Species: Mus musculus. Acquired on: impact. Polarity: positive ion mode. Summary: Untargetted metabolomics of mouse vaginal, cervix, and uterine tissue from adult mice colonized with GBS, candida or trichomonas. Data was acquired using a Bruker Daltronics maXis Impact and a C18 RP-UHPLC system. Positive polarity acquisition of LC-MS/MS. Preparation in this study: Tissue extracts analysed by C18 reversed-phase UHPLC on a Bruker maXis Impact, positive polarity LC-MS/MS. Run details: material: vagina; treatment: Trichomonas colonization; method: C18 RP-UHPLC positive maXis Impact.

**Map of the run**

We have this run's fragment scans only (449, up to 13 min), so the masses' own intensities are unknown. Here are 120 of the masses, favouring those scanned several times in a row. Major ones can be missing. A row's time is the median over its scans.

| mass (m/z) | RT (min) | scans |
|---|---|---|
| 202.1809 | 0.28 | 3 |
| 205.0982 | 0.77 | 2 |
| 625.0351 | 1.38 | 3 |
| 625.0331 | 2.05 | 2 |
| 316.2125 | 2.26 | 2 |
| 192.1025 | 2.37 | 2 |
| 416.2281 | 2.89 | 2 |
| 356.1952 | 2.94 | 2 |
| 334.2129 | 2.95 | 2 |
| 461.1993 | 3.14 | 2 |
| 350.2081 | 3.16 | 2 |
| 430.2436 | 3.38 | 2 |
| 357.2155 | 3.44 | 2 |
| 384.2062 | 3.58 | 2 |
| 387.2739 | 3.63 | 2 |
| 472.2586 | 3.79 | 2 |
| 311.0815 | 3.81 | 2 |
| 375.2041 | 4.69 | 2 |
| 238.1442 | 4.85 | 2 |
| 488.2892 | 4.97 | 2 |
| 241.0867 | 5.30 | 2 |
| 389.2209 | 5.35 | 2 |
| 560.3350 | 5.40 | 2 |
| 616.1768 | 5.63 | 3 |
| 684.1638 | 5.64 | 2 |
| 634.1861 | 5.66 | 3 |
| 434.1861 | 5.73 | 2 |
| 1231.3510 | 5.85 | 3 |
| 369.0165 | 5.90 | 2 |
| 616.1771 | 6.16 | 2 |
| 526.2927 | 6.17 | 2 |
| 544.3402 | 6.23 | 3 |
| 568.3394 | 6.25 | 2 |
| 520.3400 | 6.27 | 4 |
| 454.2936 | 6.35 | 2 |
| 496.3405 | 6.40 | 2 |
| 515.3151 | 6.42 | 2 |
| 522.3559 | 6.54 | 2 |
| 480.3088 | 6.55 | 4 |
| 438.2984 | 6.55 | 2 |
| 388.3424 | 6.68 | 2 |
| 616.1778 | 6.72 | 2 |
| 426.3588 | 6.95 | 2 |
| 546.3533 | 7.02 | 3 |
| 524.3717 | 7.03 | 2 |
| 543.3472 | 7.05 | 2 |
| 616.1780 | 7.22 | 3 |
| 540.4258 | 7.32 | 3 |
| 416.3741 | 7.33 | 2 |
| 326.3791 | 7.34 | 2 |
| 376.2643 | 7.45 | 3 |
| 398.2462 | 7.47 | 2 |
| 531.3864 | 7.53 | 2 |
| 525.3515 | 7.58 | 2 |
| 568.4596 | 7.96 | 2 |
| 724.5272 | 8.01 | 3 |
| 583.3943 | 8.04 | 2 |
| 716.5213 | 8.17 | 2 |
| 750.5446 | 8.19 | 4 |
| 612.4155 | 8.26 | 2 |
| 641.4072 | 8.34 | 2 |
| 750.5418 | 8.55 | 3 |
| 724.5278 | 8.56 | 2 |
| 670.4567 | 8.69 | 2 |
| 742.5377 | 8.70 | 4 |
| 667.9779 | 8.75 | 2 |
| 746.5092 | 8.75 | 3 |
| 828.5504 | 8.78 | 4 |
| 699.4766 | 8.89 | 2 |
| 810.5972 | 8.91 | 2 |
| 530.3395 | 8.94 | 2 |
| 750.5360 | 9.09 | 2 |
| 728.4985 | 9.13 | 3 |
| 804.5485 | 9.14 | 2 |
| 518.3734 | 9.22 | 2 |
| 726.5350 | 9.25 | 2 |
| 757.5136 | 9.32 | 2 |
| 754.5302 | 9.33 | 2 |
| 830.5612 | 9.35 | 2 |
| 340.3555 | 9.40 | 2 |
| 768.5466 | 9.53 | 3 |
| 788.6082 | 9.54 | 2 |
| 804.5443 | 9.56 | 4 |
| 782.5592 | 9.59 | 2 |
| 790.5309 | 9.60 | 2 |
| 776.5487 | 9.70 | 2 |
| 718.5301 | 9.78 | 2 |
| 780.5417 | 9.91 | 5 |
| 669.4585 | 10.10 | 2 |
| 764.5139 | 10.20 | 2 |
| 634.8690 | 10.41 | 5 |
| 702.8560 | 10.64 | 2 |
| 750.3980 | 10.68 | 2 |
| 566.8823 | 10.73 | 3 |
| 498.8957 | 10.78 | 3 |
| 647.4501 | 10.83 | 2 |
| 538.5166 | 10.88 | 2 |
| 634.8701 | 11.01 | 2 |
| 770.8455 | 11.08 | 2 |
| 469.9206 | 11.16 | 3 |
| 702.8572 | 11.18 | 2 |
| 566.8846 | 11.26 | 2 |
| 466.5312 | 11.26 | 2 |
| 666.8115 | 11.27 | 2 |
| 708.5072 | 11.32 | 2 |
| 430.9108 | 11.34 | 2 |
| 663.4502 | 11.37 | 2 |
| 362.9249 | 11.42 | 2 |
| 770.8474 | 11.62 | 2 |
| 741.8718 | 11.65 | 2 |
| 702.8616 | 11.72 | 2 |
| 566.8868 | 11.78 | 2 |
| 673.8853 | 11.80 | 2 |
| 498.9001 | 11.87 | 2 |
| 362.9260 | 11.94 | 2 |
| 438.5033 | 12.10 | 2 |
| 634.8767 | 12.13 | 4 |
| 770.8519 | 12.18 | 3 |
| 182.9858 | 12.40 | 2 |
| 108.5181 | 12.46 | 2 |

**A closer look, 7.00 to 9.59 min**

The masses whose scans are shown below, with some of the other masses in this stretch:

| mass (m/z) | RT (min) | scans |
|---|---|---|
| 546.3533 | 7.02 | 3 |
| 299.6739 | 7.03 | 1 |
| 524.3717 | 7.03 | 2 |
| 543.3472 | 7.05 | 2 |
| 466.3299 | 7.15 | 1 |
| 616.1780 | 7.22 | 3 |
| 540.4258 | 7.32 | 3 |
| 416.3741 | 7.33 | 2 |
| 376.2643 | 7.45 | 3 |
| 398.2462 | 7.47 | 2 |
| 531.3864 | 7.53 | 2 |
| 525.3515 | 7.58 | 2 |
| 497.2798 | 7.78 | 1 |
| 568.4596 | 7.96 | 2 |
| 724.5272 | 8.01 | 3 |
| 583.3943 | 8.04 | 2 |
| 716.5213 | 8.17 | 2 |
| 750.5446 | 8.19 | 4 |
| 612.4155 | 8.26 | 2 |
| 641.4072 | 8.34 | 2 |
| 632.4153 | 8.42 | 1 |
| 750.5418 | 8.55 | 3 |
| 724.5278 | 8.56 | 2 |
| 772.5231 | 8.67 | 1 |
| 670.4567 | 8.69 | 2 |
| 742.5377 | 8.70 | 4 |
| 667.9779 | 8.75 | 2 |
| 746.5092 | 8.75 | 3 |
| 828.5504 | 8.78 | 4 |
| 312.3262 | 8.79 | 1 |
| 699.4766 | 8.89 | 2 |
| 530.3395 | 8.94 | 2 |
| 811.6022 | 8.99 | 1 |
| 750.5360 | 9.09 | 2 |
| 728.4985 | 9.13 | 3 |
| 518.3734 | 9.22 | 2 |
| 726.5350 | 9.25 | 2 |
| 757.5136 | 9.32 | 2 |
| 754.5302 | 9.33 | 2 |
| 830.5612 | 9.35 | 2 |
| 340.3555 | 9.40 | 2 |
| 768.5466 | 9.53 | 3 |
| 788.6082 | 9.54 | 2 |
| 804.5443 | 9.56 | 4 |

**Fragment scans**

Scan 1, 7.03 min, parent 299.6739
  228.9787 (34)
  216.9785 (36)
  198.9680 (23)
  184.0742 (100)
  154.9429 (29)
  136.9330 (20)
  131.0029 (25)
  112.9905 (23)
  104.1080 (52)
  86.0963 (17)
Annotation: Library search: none. Formula: undetermined. By mass alone: 86.0963 C5H12N+.

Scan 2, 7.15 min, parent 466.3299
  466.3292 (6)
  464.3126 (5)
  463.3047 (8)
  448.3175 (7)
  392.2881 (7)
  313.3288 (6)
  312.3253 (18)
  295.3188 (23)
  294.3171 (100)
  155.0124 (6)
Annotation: Likely the lipid LPE O-18:1 (C23H48NO6P, [M+H]+). This scan alone may not settle the call.
Peak formulas, by exact mass: 466.3292 C23H49NO6P+ precursor | 294.3171 C20H40N+

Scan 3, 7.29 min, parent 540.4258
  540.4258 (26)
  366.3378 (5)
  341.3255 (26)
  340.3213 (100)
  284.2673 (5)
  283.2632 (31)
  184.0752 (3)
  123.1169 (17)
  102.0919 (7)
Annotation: Ion C31H58NO6+, likely [M+H]+ of C31H57NO6; structure open. Likely class: Fatty Acyls.
Peak formulas, by exact mass: 540.4258 C31H58NO6+ precursor | 366.3378 C23H44NO2+ | 340.3213 C21H42NO2+ | 283.2632 C18H35O2+ | 123.1169 C9H15+ | 102.0919 C5H12NO+
Candidates for C31H57NO6 [M+H]+, with the chance of each: CCCCCCCCCCCCCCCC(=O)OCCN1C(C)(C)CC(OC(=O)CCC(=O)O)CC1(C)C (in silico), p=23% | not listed, p=77%

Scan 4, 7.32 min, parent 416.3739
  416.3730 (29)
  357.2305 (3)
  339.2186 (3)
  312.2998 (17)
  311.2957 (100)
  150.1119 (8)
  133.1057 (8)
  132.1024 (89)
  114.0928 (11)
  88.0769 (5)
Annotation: Best ion formula, uncertain: C24H50NO4+. Another ion of the same compound would help confirm this.
Peak formulas, by exact mass: 416.3730 C24H50NO4+ precursor | 311.2957 C20H39O2+ | 132.1024 C6H14NO2+ | 114.0928 C6H12NO+ | 88.0769 C4H10NO+

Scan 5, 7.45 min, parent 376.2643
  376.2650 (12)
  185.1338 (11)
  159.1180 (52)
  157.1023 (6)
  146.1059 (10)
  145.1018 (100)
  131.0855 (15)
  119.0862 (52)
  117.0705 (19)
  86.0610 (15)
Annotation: Ion C26H34NO+, likely [M+H]+ of C26H33NO; structure open.
Peak formulas, by exact mass: 376.2650 C26H34NO+ precursor | 185.1338 C14H17+ | 159.1180 C12H15+ | 157.1023 C12H13+ | 145.1018 C11H13+ | 131.0855 C10H11+ | 119.0862 C9H11+ | 117.0705 C9H9+ | 86.0610 C4H8NO+

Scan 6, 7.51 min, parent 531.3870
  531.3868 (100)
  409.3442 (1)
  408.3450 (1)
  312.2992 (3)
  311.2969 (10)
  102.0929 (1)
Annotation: Best ion formula, uncertain: C27H56NaO8+. Likely class: Organooxygen compounds. Another ion of the same compound would help confirm this.
Peak formulas, by exact mass: 531.3868 C27H56NaO8+ precursor | 311.2969 C20H39O2+

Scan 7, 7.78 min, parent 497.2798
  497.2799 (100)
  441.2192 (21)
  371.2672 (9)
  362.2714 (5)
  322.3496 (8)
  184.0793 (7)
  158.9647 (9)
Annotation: Tentatively Cc1c(C)c(S(=O)(=O)NC(N)=NCCCC(N)C(=O)OC(C)(C)C)c(C)c2c1OC(C)(C)CC2 (C24H40N4O5S, [M+H]+). This scan alone may not settle the call.
Peak formulas, by exact mass: 497.2799 C24H41N4O5S+ precursor | 441.2192 C20H33N4O5S+ loss of C4H8 | 371.2672 C18H35N4O4+ | 362.2714 C22H36NO3+ | 184.0793 C9H14NOS+
Candidates for C24H40N4O5S [M+H]+, with the chance of each: Cc1c(C)c(S(=O)(=O)NC(N)=NCCCC(N)C(=O)OC(C)(C)C)c(C)c2c1OC(C)(C)CC2, p=53% | not listed, p=47%

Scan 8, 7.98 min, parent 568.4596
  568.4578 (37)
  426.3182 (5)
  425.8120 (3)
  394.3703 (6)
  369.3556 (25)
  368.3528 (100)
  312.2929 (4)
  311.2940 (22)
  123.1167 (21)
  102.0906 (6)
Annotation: Ion C33H62NO6+, likely [M+H]+ of C33H61NO6; structure open. This scan alone may not settle the call.
Peak formulas, by exact mass: 568.4578 C33H62NO6+ precursor | 394.3703 C25H48NO2+ | 368.3528 C23H46NO2+ | 123.1167 C9H15+
Candidates for C33H61NO6 [M+H]+, with the chance of each: CCCCCCCCCCCCCCCCCC(=O)OCCN1C(C)(C)CC(OC(=O)CCC(=O)O)CC1(C)C (in silico), p=15% | not listed, p=85%

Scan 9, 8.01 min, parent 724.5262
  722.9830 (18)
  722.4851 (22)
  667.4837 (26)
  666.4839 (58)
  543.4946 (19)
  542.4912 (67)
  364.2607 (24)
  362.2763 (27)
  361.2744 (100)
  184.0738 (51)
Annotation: Composition C41H75NO7P+; not identified further.

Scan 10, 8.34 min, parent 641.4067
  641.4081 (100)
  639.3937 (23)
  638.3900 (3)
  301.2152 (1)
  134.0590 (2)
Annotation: Best ion formula, uncertain: C36H58NaO8+. This scan alone may not settle the call.

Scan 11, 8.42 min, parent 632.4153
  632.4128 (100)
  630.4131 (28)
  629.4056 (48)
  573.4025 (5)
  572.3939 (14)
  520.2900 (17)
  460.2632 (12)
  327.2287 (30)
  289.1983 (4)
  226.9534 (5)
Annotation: Best ion formula, uncertain: C34H59NNaO8+. This scan alone may not settle the call.

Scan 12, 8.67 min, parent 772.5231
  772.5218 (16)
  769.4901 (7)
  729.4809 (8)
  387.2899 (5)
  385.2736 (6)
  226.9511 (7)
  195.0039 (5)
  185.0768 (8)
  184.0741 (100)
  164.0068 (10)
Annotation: Best ion formula, uncertain: C43H76NNaO7P+. Another ion of the same compound would help confirm this.
Peak formulas, by exact mass: 772.5218 C43H76NNaO7P+ precursor | 195.0039 C3H9NaO6P+

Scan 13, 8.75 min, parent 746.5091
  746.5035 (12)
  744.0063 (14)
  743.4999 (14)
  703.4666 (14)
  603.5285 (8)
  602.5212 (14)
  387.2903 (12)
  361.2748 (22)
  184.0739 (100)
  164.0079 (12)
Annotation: Best ion formula, uncertain: C41H74NNaO7P+.
Peak formulas, by exact mass: 361.2748 C23H37O3+ | 164.0079 C6H5NaO4+•

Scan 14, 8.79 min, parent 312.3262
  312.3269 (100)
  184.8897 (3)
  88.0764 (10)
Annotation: Composition C20H42NO+; not identified further.
Peak formulas, by exact mass: 312.3269 C20H42NO+ precursor | 88.0764 C4H10NO+

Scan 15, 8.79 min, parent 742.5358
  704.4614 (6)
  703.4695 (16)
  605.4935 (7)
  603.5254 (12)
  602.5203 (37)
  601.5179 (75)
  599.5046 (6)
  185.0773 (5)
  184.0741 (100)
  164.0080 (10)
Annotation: Best ion formula, uncertain: C41H77NO8P+. Likely class: Glycerophospholipids. This scan alone may not settle the call.
Peak formulas, by exact mass: 605.4935 C34H70O6P+ | 599.5046 C39H67O4+ | 184.0741 C5H15NO4P+

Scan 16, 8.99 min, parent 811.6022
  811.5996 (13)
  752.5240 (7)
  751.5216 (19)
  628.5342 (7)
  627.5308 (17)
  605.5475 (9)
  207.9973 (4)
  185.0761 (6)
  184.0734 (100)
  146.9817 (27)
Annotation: Tentatively the lipid PC 38:4 (C46H84NO8P, [M+H]+). What was isolated is the M+1 isotope of that ion.

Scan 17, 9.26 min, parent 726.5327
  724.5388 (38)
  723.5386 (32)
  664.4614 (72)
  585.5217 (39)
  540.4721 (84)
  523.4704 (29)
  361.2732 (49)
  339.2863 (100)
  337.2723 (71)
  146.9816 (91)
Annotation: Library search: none. Formula: undetermined.

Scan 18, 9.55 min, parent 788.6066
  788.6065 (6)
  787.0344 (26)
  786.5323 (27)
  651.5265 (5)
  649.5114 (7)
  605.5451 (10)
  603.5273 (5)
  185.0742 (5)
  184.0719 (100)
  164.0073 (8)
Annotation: Best ion formula, uncertain: C44H85NO8P+. What was isolated is the M+2 isotope of that ion.

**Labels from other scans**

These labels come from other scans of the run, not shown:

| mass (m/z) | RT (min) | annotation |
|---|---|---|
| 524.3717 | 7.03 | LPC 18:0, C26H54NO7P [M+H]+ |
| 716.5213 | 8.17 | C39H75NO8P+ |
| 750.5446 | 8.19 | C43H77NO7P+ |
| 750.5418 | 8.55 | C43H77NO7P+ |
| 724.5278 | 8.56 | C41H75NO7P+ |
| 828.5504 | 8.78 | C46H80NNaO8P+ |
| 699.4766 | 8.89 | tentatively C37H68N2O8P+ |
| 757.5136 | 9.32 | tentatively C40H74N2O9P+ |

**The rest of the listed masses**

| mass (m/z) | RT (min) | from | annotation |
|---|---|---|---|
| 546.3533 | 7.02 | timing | probably [M+Na]+ of the molecule that gives 524.3717 (LPC 18:0) |
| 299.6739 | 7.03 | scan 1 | unknown |
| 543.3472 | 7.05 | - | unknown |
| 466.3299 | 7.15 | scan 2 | likely LPE O-18:1, C23H48NO6P [M+H]+ |
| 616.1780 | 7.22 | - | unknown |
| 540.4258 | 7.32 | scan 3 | probably C31H57NO6 [M+H]+ |
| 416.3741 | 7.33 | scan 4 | tentatively C24H50NO4+ |
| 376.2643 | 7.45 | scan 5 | probably C26H33NO [M+H]+ |
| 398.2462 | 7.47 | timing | probably [M+Na]+ of the molecule that gives 376.2643 (C26H33NO) |
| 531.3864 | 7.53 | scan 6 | tentatively C27H56NaO8+ |
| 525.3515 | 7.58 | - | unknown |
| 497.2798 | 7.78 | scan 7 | tentatively Cc1c(C)c(S(=O)(=O)NC(N)=NCCCC(N)C(=O)OC(C)(C)C)c(C)c2c1OC(C)(C)CC2, C24H40N4O5S [M+H]+ |
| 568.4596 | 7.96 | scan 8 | probably C33H61NO6 [M+H]+ |
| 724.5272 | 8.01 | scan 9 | probably C41H75NO7P+ |
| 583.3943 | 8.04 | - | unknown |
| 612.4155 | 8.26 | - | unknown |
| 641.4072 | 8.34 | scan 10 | tentatively C36H58NaO8+ |
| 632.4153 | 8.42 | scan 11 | tentatively C34H59NNaO8+ |
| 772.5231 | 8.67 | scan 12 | tentatively C43H76NNaO7P+ |
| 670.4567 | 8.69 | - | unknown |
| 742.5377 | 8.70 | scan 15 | tentatively C41H77NO8P+ |
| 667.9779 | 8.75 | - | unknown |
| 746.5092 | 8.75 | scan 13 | tentatively C41H74NNaO7P+ |
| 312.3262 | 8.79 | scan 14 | C20H42NO+ |
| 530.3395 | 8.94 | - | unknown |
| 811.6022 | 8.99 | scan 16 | perhaps an isotope peak of C46H85NO8P+ |
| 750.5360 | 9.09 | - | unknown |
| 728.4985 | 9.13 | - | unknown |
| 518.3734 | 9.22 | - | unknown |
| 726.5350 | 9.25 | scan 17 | unknown |
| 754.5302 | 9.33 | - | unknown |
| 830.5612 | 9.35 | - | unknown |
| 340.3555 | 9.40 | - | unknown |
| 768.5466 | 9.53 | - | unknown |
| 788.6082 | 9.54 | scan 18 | perhaps an isotope peak of C44H85NO8P+ |
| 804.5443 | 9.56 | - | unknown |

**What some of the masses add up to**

- At 7.03 min, 2 masses probably come from one molecule, LPC 18:0 (C26H54NO7P): 524.3717 [M+H]+ and 546.3533 [M+Na]+.
- At 7.45 min, 2 masses probably come from one molecule, C26H33NO: 376.2643 [M+H]+ and 398.2462 [M+Na]+.